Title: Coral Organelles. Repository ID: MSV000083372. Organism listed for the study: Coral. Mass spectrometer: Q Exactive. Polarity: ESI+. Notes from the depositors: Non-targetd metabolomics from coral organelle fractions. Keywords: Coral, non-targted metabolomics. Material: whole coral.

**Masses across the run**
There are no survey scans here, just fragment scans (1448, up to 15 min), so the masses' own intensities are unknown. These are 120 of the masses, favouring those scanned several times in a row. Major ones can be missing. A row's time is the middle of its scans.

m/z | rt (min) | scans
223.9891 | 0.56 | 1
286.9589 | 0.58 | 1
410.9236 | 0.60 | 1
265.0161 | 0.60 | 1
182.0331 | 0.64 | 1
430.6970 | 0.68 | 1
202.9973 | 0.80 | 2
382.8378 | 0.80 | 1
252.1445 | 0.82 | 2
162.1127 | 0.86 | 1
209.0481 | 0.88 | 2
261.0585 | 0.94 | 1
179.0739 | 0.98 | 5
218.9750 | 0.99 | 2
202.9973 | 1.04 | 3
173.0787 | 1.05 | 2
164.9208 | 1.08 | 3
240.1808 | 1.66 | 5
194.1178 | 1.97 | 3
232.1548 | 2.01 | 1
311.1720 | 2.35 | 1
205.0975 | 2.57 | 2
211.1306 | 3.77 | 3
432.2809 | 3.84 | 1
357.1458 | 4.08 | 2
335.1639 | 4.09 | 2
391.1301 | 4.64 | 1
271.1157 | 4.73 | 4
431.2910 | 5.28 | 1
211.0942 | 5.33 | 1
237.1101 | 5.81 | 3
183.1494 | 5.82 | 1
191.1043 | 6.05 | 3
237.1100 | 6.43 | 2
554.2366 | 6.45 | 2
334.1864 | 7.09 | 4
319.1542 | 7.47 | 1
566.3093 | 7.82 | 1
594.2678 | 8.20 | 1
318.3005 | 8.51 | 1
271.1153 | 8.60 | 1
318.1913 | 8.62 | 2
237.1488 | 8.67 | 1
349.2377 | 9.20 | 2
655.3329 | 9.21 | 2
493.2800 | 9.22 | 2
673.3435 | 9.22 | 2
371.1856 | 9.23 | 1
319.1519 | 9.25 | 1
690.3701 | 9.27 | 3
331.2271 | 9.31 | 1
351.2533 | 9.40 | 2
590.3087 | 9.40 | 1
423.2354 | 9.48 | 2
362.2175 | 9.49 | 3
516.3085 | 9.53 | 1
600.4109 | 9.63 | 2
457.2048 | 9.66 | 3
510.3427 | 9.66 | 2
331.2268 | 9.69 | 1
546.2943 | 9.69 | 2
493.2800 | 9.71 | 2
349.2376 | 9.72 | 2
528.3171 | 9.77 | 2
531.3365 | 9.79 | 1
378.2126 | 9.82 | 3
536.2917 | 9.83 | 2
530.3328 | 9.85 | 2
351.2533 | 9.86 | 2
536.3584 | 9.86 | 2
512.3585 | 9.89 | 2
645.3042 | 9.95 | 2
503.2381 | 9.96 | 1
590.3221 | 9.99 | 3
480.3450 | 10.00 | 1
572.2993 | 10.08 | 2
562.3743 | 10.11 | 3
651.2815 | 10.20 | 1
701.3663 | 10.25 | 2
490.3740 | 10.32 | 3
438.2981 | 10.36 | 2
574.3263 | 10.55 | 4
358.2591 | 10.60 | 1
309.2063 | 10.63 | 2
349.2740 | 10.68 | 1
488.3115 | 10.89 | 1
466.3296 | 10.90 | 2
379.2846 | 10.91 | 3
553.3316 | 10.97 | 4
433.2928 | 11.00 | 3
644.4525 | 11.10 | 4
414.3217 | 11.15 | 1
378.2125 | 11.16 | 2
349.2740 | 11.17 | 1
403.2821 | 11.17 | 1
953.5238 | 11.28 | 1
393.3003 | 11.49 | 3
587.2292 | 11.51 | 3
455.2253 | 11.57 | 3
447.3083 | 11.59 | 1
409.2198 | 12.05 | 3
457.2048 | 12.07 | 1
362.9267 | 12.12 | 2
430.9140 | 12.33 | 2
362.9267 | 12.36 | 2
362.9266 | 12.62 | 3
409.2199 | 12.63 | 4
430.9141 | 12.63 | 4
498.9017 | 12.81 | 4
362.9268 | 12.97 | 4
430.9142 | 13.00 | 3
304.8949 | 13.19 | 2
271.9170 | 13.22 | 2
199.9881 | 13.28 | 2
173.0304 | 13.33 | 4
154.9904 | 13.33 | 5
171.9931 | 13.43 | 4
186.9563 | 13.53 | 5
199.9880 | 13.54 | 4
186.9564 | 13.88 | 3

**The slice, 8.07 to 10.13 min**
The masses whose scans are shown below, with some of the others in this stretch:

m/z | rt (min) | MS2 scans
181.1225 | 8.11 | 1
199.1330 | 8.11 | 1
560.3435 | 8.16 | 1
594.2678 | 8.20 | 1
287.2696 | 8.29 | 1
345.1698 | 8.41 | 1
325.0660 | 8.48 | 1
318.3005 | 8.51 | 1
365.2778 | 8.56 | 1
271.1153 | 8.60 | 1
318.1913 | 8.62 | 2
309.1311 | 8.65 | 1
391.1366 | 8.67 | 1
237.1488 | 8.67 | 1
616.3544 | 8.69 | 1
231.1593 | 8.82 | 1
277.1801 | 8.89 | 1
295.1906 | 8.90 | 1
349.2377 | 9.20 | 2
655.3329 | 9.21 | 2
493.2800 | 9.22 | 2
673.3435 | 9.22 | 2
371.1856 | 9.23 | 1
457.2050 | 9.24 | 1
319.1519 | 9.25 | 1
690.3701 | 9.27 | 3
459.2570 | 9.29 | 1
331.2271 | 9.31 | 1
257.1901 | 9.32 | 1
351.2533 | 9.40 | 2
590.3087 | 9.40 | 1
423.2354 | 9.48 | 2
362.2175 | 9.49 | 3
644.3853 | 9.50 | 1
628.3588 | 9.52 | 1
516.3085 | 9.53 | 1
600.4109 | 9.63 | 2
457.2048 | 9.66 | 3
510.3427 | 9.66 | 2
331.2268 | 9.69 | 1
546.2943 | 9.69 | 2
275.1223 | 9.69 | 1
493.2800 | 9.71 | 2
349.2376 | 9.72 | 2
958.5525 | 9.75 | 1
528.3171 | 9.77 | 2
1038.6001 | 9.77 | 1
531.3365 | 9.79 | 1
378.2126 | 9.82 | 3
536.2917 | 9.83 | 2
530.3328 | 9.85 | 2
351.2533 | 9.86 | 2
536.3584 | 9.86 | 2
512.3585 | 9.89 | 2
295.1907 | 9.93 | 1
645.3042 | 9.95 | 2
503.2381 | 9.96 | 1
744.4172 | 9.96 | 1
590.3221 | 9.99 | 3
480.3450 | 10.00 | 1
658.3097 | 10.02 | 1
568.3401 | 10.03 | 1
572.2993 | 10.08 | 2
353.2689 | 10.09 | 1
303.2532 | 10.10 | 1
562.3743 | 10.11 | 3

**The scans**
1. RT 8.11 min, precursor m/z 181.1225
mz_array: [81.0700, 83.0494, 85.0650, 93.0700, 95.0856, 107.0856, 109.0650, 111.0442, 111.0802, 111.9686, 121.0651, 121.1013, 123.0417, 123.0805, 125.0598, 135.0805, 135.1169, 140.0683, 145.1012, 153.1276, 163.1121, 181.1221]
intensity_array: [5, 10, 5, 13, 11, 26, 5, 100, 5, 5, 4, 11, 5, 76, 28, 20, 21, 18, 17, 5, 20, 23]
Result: Composition C11H17O2+; not identified further.
Peak assignments: 181.1221: C11H17O2+ precursor | 163.1121: C11H15O+ (H2O lost) | 153.1276: C10H17O+ (CO lost) | 145.1012: C11H13+ (2 H2O lost) | 135.1169: C10H15+ (CH2O2 lost) | 135.0805: C9H11O+ (C2H6O lost) | 125.0598: C7H9O2+ (C4H8 lost) | 123.0805: C8H11O+ (C3H6O lost) | 121.1013: C9H13+ (C2H4O2 lost) | 121.0651: C8H9O+ (C3H8O lost) | 111.0802: C7H11O+ (C4H6O lost) | 111.0442: C6H7O2+ (C5H10 lost) | 109.0650: C7H9O+ (C4H8O lost) | 107.0856: C8H11+ (C3H6O2 lost) | 95.0856: C7H11+ (C4H6O2 lost) | 93.0700: C7H9+ (C4H8O2 lost) | 85.0650: C5H9O+ (C6H8O lost) | 83.0494: C5H7O+ (C6H10O lost) | 81.0700: C6H9+

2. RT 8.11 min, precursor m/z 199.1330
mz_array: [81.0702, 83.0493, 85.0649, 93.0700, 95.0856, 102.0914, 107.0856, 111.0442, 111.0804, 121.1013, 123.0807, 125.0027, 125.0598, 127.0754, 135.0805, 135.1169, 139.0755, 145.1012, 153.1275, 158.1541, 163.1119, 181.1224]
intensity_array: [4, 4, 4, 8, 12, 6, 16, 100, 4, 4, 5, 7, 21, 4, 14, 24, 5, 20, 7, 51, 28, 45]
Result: C11H19O3+; most likely C11H18O3 as [M+H]+. No structure assigned.
Peak assignments: 181.1224: C11H17O2+ (H2O lost) | 163.1119: C11H15O+ (2 H2O lost) | 153.1275: C10H17O+ (CH2O2 lost) | 145.1012: C11H13+ (3 H2O lost) | 139.0755: C8H11O2+ (C3H8O lost) | 135.1169: C10H15+ (CH2O2 + H2O lost) | 135.0805: C9H11O+ | 125.0598: C7H9O2+ (C4H10O lost) | 123.0807: C8H11O+ (C3H8O2 lost) | 111.0442: C6H7O2+ (C5H12O lost) | 107.0856: C8H11+ (C3H8O3 lost) | 95.0856: C7H11+ | 93.0700: C7H9+ | 85.0649: C5H9O+

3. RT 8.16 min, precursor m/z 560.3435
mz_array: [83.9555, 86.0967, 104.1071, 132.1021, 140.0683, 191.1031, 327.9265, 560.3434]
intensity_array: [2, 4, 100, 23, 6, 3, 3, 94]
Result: By mass alone: 132.1021 C6H14NO2+, 104.1071 C5H14NO+. Commonly read as 104.1071 (choline), though other structures fit.

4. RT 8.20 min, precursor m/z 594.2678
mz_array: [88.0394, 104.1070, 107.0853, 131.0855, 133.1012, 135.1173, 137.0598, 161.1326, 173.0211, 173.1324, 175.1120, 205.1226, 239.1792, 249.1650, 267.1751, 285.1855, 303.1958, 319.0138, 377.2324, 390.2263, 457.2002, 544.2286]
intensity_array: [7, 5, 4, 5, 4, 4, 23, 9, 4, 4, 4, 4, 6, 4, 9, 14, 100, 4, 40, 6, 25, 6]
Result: Ranked ion formulas (unconfirmed): C26H45NO12P+ 0.71; C31H41NNaO9+ 0.15. Assuming C26H45NO12P+: peaks explained: 457.2002 C22H34O8P+, 390.2263 C15H37NO8P+, 377.2324 C22H33O5+, 303.1958 C19H27O3+, 285.1855 C19H25O2+, 267.1751 C19H23O+, 249.1650 C19H21+, 239.1792 C18H23+, 161.1326 C12H17+, 137.0598 C8H9O2+, 131.0855 C10H11+, 107.0853 C8H11+, 104.1070 C5H14NO+, 88.0394 C3H6NO2+.

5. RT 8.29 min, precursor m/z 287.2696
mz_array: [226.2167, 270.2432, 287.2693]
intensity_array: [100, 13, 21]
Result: C16H35N2O2+; most likely C16H34N2O2 as [M+H]+. No structure assigned.
Ranked candidates for C16H34N2O2 [M+H]+: N-[2-(2-hydroxyethylamino)ethyl]dodecanamide, CCCCCCCCCCCC(=O)NCCNCCO (0.47) | N-(2-aminoethyl)-N-(2-hydroxyethyl)dodecanamide, CCCCCCCCCCCC(=O)N(CCN)CCO (0.05) | other (0.48)
Peak assignments: 287.2693: C16H35N2O2+ precursor | 270.2432: C16H32NO2+ (NH3 lost) | 226.2167: C14H28NO+ (C2H7NO lost)

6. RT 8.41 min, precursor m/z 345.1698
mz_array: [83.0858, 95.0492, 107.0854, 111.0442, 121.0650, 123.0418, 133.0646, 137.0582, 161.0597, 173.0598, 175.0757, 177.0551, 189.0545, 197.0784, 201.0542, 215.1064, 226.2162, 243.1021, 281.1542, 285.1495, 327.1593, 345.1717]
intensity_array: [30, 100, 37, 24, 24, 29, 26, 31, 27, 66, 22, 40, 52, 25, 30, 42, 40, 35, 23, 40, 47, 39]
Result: Composition C20H25O5+; not identified further.
Peak assignments: 345.1717: C20H25O5+ precursor | 327.1593: C20H23O4+ (H2O lost) | 285.1495: C18H21O3+ (C2H4O2 lost) | 281.1542: C19H21O2+ (CH2O2 + H2O lost) | 243.1021: C15H15O3+ | 215.1064: C14H15O2+ | 201.0542: C12H9O3+ | 189.0545: C11H9O3+ | 177.0551: C10H9O3+ | 175.0757: C11H11O2+ | 173.0598: C11H9O2+ | 161.0597: C10H9O2+ | 133.0646: C9H9O+ | 121.0650: C8H9O+ | 111.0442: C6H7O2+ | 107.0854: C8H11+ | 95.0492: C6H7O+ | 83.0858: C6H11+

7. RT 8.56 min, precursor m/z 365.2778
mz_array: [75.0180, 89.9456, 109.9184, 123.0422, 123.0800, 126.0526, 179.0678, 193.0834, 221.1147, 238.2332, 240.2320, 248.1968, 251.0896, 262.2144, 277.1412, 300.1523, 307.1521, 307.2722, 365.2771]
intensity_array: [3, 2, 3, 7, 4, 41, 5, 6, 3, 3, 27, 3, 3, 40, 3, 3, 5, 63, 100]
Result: [M+Na]+ of C19H38N2O3: Lauramidopropyl betaine, CCCCCCCCCCCC(=O)NCCC[N+](C)(C)CC(=O)[O-], or an isomer much like it. Class: Carboxylic acids and derivatives.
Peak assignments: 365.2771: C19H38N2NaO3+ precursor | 307.2722: C17H36N2NaO+ (C2H2O2 lost) | 262.2144: C15H29NNaO+ | 240.2320: C15H30NO+ | 221.1147: C11H18NaO3+ | 193.0834: C9H14NaO3+ | 179.0678: C8H12NaO3+ | 126.0526: C4H9NNaO2+ | 123.0800: C8H11O+

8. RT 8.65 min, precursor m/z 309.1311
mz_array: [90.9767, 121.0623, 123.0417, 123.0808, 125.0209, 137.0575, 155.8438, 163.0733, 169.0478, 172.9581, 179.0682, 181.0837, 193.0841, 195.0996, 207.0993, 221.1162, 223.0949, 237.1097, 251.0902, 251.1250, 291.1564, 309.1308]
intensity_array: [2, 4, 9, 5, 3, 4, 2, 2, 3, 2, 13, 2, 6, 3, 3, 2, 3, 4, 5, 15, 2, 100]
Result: C14H22NaO6+; most likely C14H22O6 as [M+Na]+. No structure assigned.
Peak assignments: 309.1308: C14H22NaO6+ precursor | 251.1250: C12H20NaO4+ (C2H2O2 lost) | 251.0902: C11H16NaO5+ (C3H6O lost) | 237.1097: C11H18NaO4+ (C3H4O2 lost) | 223.0949: C10H16NaO4+ (C4H6O2 lost) | 207.0993: C10H16NaO3+ | 195.0996: C9H16NaO3+ | 193.0841: C9H14NaO3+ | 181.0837: C8H14NaO3+ | 179.0682: C8H12NaO3+ | 169.0478: C6H10NaO4+ | 163.0733: C8H12NaO2+ | 137.0575: C6H10NaO2+ | 125.0209: C4H6NaO3+ | 123.0808: C8H11O+ | 121.0623: C6H10NaO+

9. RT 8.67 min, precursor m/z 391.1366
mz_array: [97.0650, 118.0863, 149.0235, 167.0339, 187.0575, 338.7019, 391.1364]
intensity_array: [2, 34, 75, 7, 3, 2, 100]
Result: Tentative composition C18H24NaO8+.
Peak assignments: 391.1364: C18H24NaO8+ precursor | 167.0339: C8H7O4+ | 149.0235: C8H5O3+

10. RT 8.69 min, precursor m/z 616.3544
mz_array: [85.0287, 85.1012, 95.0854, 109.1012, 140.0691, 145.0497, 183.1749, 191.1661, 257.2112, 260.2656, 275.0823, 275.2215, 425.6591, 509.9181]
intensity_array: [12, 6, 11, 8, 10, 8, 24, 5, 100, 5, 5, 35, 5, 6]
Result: Tentative composition C27H54NO14+.
Ranked candidates for C27H50O14 [M+NH4]+: CCCCCCCCCCCC(=O)OC(CO)COC1OC(COC2OC(CO)C(O)C(O)C2O)C(O)C(O)C1O (0.25) | other (0.75)
Peak assignments: 275.2215: C15H31O4+ | 257.2112: C15H29O3+ | 183.1749: C12H23O+ | 145.0497: C6H9O4+ | 109.1012: C8H13+ | 95.0854: C7H11+ | 85.1012: C6H13+ | 85.0287: C4H5O2+

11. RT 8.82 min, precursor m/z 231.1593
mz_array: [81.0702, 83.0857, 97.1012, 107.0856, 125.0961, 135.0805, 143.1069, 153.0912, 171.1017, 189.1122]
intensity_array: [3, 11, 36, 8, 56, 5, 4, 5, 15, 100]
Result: C12H23O4+; most likely C12H22O4 as [M+H]+. No structure assigned. Class: Fatty Acyls.
Ranked candidates for C12H22O4 [M+H]+: 9-oxo-9-propan-2-yloxynonanoic acid, CC(C)OC(=O)CCCCCCCC(=O)O (in silico) (0.06) | 9-oxo-9-propoxynonanoic acid, CCCOC(=O)CCCCCCCC(=O)O (in silico) (0.05) | other (0.89)
Peak assignments: 189.1122: C9H17O4+ (C3H6 lost) | 171.1017: C9H15O3+ (C3H8O lost) | 153.0912: C9H13O2+ | 143.1069: C8H15O2+ (C4H8O2 lost) | 135.0805: C9H11O+ | 125.0961: C8H13O+ | 107.0856: C8H11+ | 97.1012: C7H13+ | 83.0857: C6H11+

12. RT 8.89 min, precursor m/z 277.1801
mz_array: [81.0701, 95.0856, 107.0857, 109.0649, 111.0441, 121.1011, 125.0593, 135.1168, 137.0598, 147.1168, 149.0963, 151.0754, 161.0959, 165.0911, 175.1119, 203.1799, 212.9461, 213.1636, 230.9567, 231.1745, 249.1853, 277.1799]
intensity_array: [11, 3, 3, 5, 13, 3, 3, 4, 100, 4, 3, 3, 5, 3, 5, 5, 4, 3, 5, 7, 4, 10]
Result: Composition C17H25O3+; not identified further.
Peak assignments: 277.1799: C17H25O3+ precursor | 249.1853: C16H25O2+ (CO lost) | 231.1745: C16H23O+ (CH2O2 lost) | 203.1799: C15H23+ (C2H2O3 lost) | 175.1119: C12H15O+ | 161.0959: C11H13O+ | 147.1168: C11H15+ | 137.0598: C8H9O2+ | 111.0441: C6H7O2+ | 109.0649: C7H9O+ | 81.0701: C6H9+

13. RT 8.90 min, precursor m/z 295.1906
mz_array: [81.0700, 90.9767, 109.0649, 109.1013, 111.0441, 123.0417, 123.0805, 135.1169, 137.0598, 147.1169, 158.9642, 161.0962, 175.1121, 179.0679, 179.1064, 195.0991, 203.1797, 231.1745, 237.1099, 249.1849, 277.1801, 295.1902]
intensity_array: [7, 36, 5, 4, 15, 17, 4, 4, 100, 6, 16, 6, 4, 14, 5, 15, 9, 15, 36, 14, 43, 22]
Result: C17H27O4+; most likely C17H26O4 as [M+H]+. No structure assigned.
Peak assignments: 295.1902: C17H27O4+ precursor | 277.1801: C17H25O3+ (H2O lost) | 249.1849: C16H25O2+ (CH2O2 lost) | 231.1745: C16H23O+ (CH2O2 + H2O lost) | 203.1797: C15H23+ (C2H4O4 lost) | 179.1064: C11H15O2+ | 175.1121: C12H15O+ | 161.0962: C11H13O+ | 147.1169: C11H15+ | 137.0598: C8H9O2+ | 123.0805: C8H11O+ | 111.0441: C6H7O2+ | 109.1013: C8H13+ | 109.0649: C7H9O+ | 81.0700: C6H9+

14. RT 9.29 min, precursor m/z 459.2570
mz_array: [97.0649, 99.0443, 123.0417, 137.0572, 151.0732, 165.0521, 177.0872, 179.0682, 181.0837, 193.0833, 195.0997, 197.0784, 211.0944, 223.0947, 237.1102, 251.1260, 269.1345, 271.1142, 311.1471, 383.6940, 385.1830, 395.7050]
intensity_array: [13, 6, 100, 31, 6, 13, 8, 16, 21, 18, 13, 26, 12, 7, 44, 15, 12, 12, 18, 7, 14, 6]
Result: By mass alone: 99.0443 C5H7O2+, 97.0649 C6H9O+. Ranked ion formulas (unconfirmed): C21H40NaO9+ 0.24.

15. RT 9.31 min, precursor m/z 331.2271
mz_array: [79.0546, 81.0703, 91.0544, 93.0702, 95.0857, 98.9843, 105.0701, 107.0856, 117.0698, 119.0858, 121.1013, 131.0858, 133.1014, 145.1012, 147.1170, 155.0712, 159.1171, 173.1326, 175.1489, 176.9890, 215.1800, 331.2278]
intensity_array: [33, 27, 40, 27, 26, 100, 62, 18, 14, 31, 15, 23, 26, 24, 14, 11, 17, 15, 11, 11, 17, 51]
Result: Composition C21H31O3+; not identified further.
Peak assignments: 331.2278: C21H31O3+ precursor | 215.1800: C16H23+ | 175.1489: C13H19+ | 173.1326: C13H17+ | 159.1171: C12H15+ | 155.0712: C8H11O3+ | 147.1170: C11H15+ | 145.1012: C11H13+ | 133.1014: C10H13+ | 131.0858: C10H11+ | 121.1013: C9H13+ | 119.0858: C9H11+ | 117.0698: C9H9+ | 107.0856: C8H11+ | 105.0701: C8H9+ | 95.0857: C7H11+ | 93.0702: C7H9+ | 91.0544: C7H7+ | 81.0703: C6H9+ | 79.0546: C6H7+

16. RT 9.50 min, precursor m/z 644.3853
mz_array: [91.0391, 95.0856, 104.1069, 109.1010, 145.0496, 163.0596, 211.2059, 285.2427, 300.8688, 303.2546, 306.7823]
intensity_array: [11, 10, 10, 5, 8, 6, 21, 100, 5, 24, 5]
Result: Tentative composition C29H58NO14+.
Peak assignments: 285.2427: C17H33O3+ | 211.2059: C14H27O+ | 163.0596: C6H11O5+ | 145.0496: C6H9O4+ | 109.1010: C8H13+ | 95.0856: C7H11+ | 91.0391: C3H7O3+

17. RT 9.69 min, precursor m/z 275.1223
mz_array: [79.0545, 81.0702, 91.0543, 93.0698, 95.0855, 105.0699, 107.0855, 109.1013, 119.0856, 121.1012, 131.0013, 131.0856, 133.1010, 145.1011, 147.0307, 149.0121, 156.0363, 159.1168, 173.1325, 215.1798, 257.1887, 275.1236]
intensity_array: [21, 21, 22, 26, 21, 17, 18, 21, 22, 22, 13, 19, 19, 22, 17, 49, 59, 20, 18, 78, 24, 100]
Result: By mass alone: 173.1325 C13H17+, 159.1168 C12H15+, 145.1011 C11H13+, 133.1010 C10H13+, 131.0856 C10H11+, 121.1012 C9H13+, 119.0856 C9H11+, 109.1013 C8H13+, 107.0855 C8H11+, 105.0699 C8H9+, 95.0855 C7H11+, 93.0698 C7H9+, 91.0543 C7H7+, 81.0702 C6H9+, 79.0545 C6H7+. Commonly read as 91.0543 (benzyl or tropylium), though other structures fit.

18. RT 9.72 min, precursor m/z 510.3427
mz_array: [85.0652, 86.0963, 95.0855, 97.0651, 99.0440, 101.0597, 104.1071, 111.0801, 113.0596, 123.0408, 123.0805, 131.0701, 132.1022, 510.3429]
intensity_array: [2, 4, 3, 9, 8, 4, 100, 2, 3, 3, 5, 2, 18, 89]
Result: [M+H]+ of C28H47NO7; probably LDGCC 18:4, CCC=CCC=CCC=CCC=CCCCCC(=O)OCC(O)COC(OCC[N+](C)(C)C)C(=O)[O-] or a near isomer. Class: Fatty Acyls.
Peak assignments: 510.3429: C28H48NO7+ precursor | 132.1022: C6H14NO2+ | 123.0805: C8H11O+ | 104.1071: C5H14NO+ | 99.0440: C5H7O2+ | 97.0651: C6H9O+

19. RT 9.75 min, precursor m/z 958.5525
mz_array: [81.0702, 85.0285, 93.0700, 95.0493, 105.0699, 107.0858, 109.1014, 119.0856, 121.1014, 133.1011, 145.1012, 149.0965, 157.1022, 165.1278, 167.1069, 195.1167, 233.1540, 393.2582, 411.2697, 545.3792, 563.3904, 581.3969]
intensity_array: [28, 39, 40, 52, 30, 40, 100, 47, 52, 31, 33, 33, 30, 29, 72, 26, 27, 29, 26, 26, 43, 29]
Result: By mass alone: 167.1069 C10H15O2+, 165.1278 C11H17O+, 149.0965 C10H13O+, 145.1012 C11H13+, 133.1011 C10H13+, 121.1014 C9H13+, 119.0856 C9H11+, 109.1014 C8H13+, 107.0858 C8H11+, 105.0699 C8H9+, 95.0493 C6H7O+, 93.0700 C7H9+, 85.0285 C4H5O2+, 81.0702 C6H9+.

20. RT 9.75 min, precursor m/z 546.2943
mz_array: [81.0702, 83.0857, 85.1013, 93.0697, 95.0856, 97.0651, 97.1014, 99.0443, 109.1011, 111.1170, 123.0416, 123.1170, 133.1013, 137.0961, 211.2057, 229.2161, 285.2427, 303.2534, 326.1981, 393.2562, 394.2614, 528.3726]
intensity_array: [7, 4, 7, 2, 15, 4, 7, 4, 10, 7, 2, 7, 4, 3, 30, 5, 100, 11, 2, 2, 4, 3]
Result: A weak lead: SQMG 14:0, C23H44O11S, [M+NH4]+.
Peak assignments: 394.2614: C19H40NO5S+ | 303.2534: C17H35O4+ | 285.2427: C17H33O3+ | 229.2161: C14H29O2+ | 211.2057: C14H27O+ | 123.1170: C9H15+ | 111.1170: C8H15+ | 109.1011: C8H13+ | 97.1014: C7H13+ | 97.0651: C6H9O+ | 95.0856: C7H11+ | 85.1013: C6H13+ | 81.0702: C6H9+

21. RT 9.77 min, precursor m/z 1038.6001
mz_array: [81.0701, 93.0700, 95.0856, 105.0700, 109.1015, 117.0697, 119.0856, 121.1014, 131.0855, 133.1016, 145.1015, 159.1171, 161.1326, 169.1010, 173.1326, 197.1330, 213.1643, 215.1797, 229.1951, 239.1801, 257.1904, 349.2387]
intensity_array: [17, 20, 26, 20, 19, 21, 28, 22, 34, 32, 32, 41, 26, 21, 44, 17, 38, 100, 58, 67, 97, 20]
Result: A weak lead: MGMG 18:5, C27H42O9, [2M+NH4]+. Another ion of the same compound would help confirm this.
Peak assignments: 349.2387: C21H33O4+ | 257.1904: C18H25O+ | 239.1801: C18H23+ | 229.1951: C17H25+ | 215.1797: C16H23+ | 213.1643: C16H21+ | 197.1330: C15H17+ | 173.1326: C13H17+ | 169.1010: C13H13+ | 161.1326: C12H17+ | 159.1171: C12H15+ | 145.1015: C11H13+ | 133.1016: C10H13+ | 131.0855: C10H11+ | 121.1014: C9H13+ | 119.0856: C9H11+ | 117.0697: C9H9+ | 109.1015: C8H13+ | 105.0700: C8H9+ | 95.0856: C7H11+ | 93.0700: C7H9+ | 81.0701: C6H9+

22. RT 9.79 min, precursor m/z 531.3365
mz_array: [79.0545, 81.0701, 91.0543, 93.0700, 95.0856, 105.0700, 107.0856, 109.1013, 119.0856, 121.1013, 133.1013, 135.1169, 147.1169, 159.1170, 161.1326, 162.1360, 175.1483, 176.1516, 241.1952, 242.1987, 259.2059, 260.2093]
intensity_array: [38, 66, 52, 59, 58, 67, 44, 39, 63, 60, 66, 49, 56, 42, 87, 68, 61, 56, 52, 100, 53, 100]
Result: C27H48NO9+; most likely C27H44O9 as [M+NH4]+. No structure assigned. What was isolated is the M+1 isotope of that ion.

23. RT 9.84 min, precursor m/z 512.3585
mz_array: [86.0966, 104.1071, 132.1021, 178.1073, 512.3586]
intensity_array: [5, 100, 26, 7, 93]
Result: Ranked ion formulas (unconfirmed): C28H50NO7+ 0.85. Assuming C28H50NO7+: assigned product ions: 178.1073 C7H16NO4+, 132.1021 C6H14NO2+, 104.1071 C5H14NO+, 86.0966 C5H12N+.

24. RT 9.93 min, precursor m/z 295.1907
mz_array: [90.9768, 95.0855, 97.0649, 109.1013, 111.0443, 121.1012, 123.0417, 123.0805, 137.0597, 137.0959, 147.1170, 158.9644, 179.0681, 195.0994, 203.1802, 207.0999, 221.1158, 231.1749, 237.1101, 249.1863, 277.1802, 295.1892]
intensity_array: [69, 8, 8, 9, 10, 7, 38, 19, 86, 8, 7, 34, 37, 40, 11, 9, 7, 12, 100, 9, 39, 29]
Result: Tentative composition C17H27O4+.

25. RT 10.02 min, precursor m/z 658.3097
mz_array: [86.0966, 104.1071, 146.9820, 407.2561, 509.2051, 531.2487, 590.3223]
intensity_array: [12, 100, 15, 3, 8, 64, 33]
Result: By mass alone: 104.1071 C5H14NO+, 86.0966 C5H12N+. Commonly read as 104.1071 (choline), though other structures fit. Ranked ion formulas (unconfirmed): C26H55NNaO12P2+ 0.25.

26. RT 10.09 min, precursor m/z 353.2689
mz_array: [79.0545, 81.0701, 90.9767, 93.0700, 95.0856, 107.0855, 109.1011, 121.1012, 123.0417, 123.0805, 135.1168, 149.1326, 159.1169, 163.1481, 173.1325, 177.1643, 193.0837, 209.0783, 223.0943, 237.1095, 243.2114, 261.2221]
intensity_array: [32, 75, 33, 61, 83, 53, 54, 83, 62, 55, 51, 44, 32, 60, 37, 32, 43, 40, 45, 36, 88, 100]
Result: A weak lead: MG 18:3, C21H36O4, [M+H]+.
Peak assignments: 261.2221: C18H29O+ (C3H8O3 lost) | 243.2114: C18H27+ | 177.1643: C13H21+ | 173.1325: C13H17+ | 163.1481: C12H19+ | 159.1169: C12H15+ | 149.1326: C11H17+ | 135.1168: C10H15+ | 123.0805: C8H11O+ | 121.1012: C9H13+ | 109.1011: C8H13+ | 107.0855: C8H11+ | 95.0856: C7H11+ | 93.0700: C7H9+ | 81.0701: C6H9+ | 79.0545: C6H7+

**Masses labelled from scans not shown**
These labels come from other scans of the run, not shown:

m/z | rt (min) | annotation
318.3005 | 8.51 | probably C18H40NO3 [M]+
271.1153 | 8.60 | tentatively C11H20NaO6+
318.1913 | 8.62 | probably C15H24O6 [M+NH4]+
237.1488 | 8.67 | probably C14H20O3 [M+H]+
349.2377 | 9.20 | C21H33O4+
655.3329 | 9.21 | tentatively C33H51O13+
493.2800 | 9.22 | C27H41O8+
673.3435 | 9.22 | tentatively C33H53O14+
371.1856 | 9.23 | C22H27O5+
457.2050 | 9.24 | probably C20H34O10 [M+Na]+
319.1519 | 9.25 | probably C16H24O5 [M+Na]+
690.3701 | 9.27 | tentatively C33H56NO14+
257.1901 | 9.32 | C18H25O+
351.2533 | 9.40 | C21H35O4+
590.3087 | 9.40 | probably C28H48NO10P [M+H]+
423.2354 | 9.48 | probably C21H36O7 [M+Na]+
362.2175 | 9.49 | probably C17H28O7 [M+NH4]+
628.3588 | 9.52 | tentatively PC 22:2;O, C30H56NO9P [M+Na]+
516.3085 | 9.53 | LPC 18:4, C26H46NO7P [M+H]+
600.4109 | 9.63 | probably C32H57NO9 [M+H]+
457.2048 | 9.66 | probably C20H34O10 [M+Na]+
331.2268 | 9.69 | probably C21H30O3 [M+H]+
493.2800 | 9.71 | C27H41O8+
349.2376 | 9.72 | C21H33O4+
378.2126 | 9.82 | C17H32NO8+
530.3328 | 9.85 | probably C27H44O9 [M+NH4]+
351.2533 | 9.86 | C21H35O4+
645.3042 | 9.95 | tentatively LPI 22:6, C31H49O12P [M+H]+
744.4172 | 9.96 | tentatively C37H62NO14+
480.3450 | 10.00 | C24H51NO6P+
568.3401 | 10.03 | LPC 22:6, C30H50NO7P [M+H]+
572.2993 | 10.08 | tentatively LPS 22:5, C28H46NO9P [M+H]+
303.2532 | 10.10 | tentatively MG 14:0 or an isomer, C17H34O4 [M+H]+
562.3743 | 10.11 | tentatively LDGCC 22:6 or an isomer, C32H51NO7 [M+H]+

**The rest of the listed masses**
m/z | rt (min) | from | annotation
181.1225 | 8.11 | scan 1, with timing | probably [M+H-H2O]+ of the molecule that gives 199.1330 (C11H18O3)
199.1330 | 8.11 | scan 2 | probably C11H18O3 [M+H]+
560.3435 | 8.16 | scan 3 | not assigned
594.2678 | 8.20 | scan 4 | not assigned
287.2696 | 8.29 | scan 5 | probably C16H34N2O2 [M+H]+
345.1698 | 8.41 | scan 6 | C20H25O5+
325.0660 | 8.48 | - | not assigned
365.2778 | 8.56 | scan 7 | Lauramidopropyl betaine or an isomer, C19H38N2O3 [M+Na]+, usually a lab contaminant
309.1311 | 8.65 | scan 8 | probably C14H22O6 [M+Na]+
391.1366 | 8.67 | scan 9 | tentatively C18H24NaO8+
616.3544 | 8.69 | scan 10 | tentatively C27H54NO14+
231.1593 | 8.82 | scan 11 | probably C12H22O4 [M+H]+
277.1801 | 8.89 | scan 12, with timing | probably [M+H-H2O]+ of the molecule that gives 295.1906 (C17H26O4)
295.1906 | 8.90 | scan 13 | probably C17H26O4 [M+H]+
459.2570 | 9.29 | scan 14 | not assigned
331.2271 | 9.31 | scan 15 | C21H31O3+
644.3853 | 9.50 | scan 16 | tentatively C29H58NO14+
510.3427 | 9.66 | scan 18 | likely LDGCC 18:4 or an isomer, C28H47NO7 [M+H]+
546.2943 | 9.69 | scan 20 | tentatively SQMG 14:0, C23H44O11S [M+NH4]+
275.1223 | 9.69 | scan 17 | not assigned
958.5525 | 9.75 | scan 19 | not assigned
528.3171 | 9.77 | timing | probably [M+NH4]+ of the molecule that gives 1038.6001 (tentatively MGMG 18:5)
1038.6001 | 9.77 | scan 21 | tentatively MGMG 18:5, C27H42O9 [2M+NH4]+
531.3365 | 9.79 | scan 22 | perhaps an isotope peak of C27H48NO9+
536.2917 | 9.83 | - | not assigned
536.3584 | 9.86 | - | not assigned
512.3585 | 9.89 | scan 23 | not assigned
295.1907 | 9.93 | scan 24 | tentatively C17H27O4+
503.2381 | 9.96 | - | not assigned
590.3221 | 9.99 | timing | probably [M+Na]+ of the molecule that gives 568.3401 (LPC 22:6)
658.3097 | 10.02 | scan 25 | not assigned
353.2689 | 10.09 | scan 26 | tentatively MG 18:3, C21H36O4 [M+H]+

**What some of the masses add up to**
- At 8.11 min, 2 masses probably come from one molecule, C11H18O3: 199.1330 [M+H]+ and 181.1225 [M+H-H2O]+.
- At 8.90 min, 2 masses probably come from one molecule, C17H26O4: 295.1906 [M+H]+ and 277.1801 [M+H-H2O]+.
- At 9.77 min, 2 masses probably come from one molecule, tentatively MGMG 18:5 (C27H42O9): 1038.6001 [2M+NH4]+ and 528.3171 [M+NH4]+.
- At 10.03 min, 2 masses probably come from one molecule, LPC 22:6 (C30H50NO7P): 568.3401 [M+H]+ and 590.3221 [M+Na]+.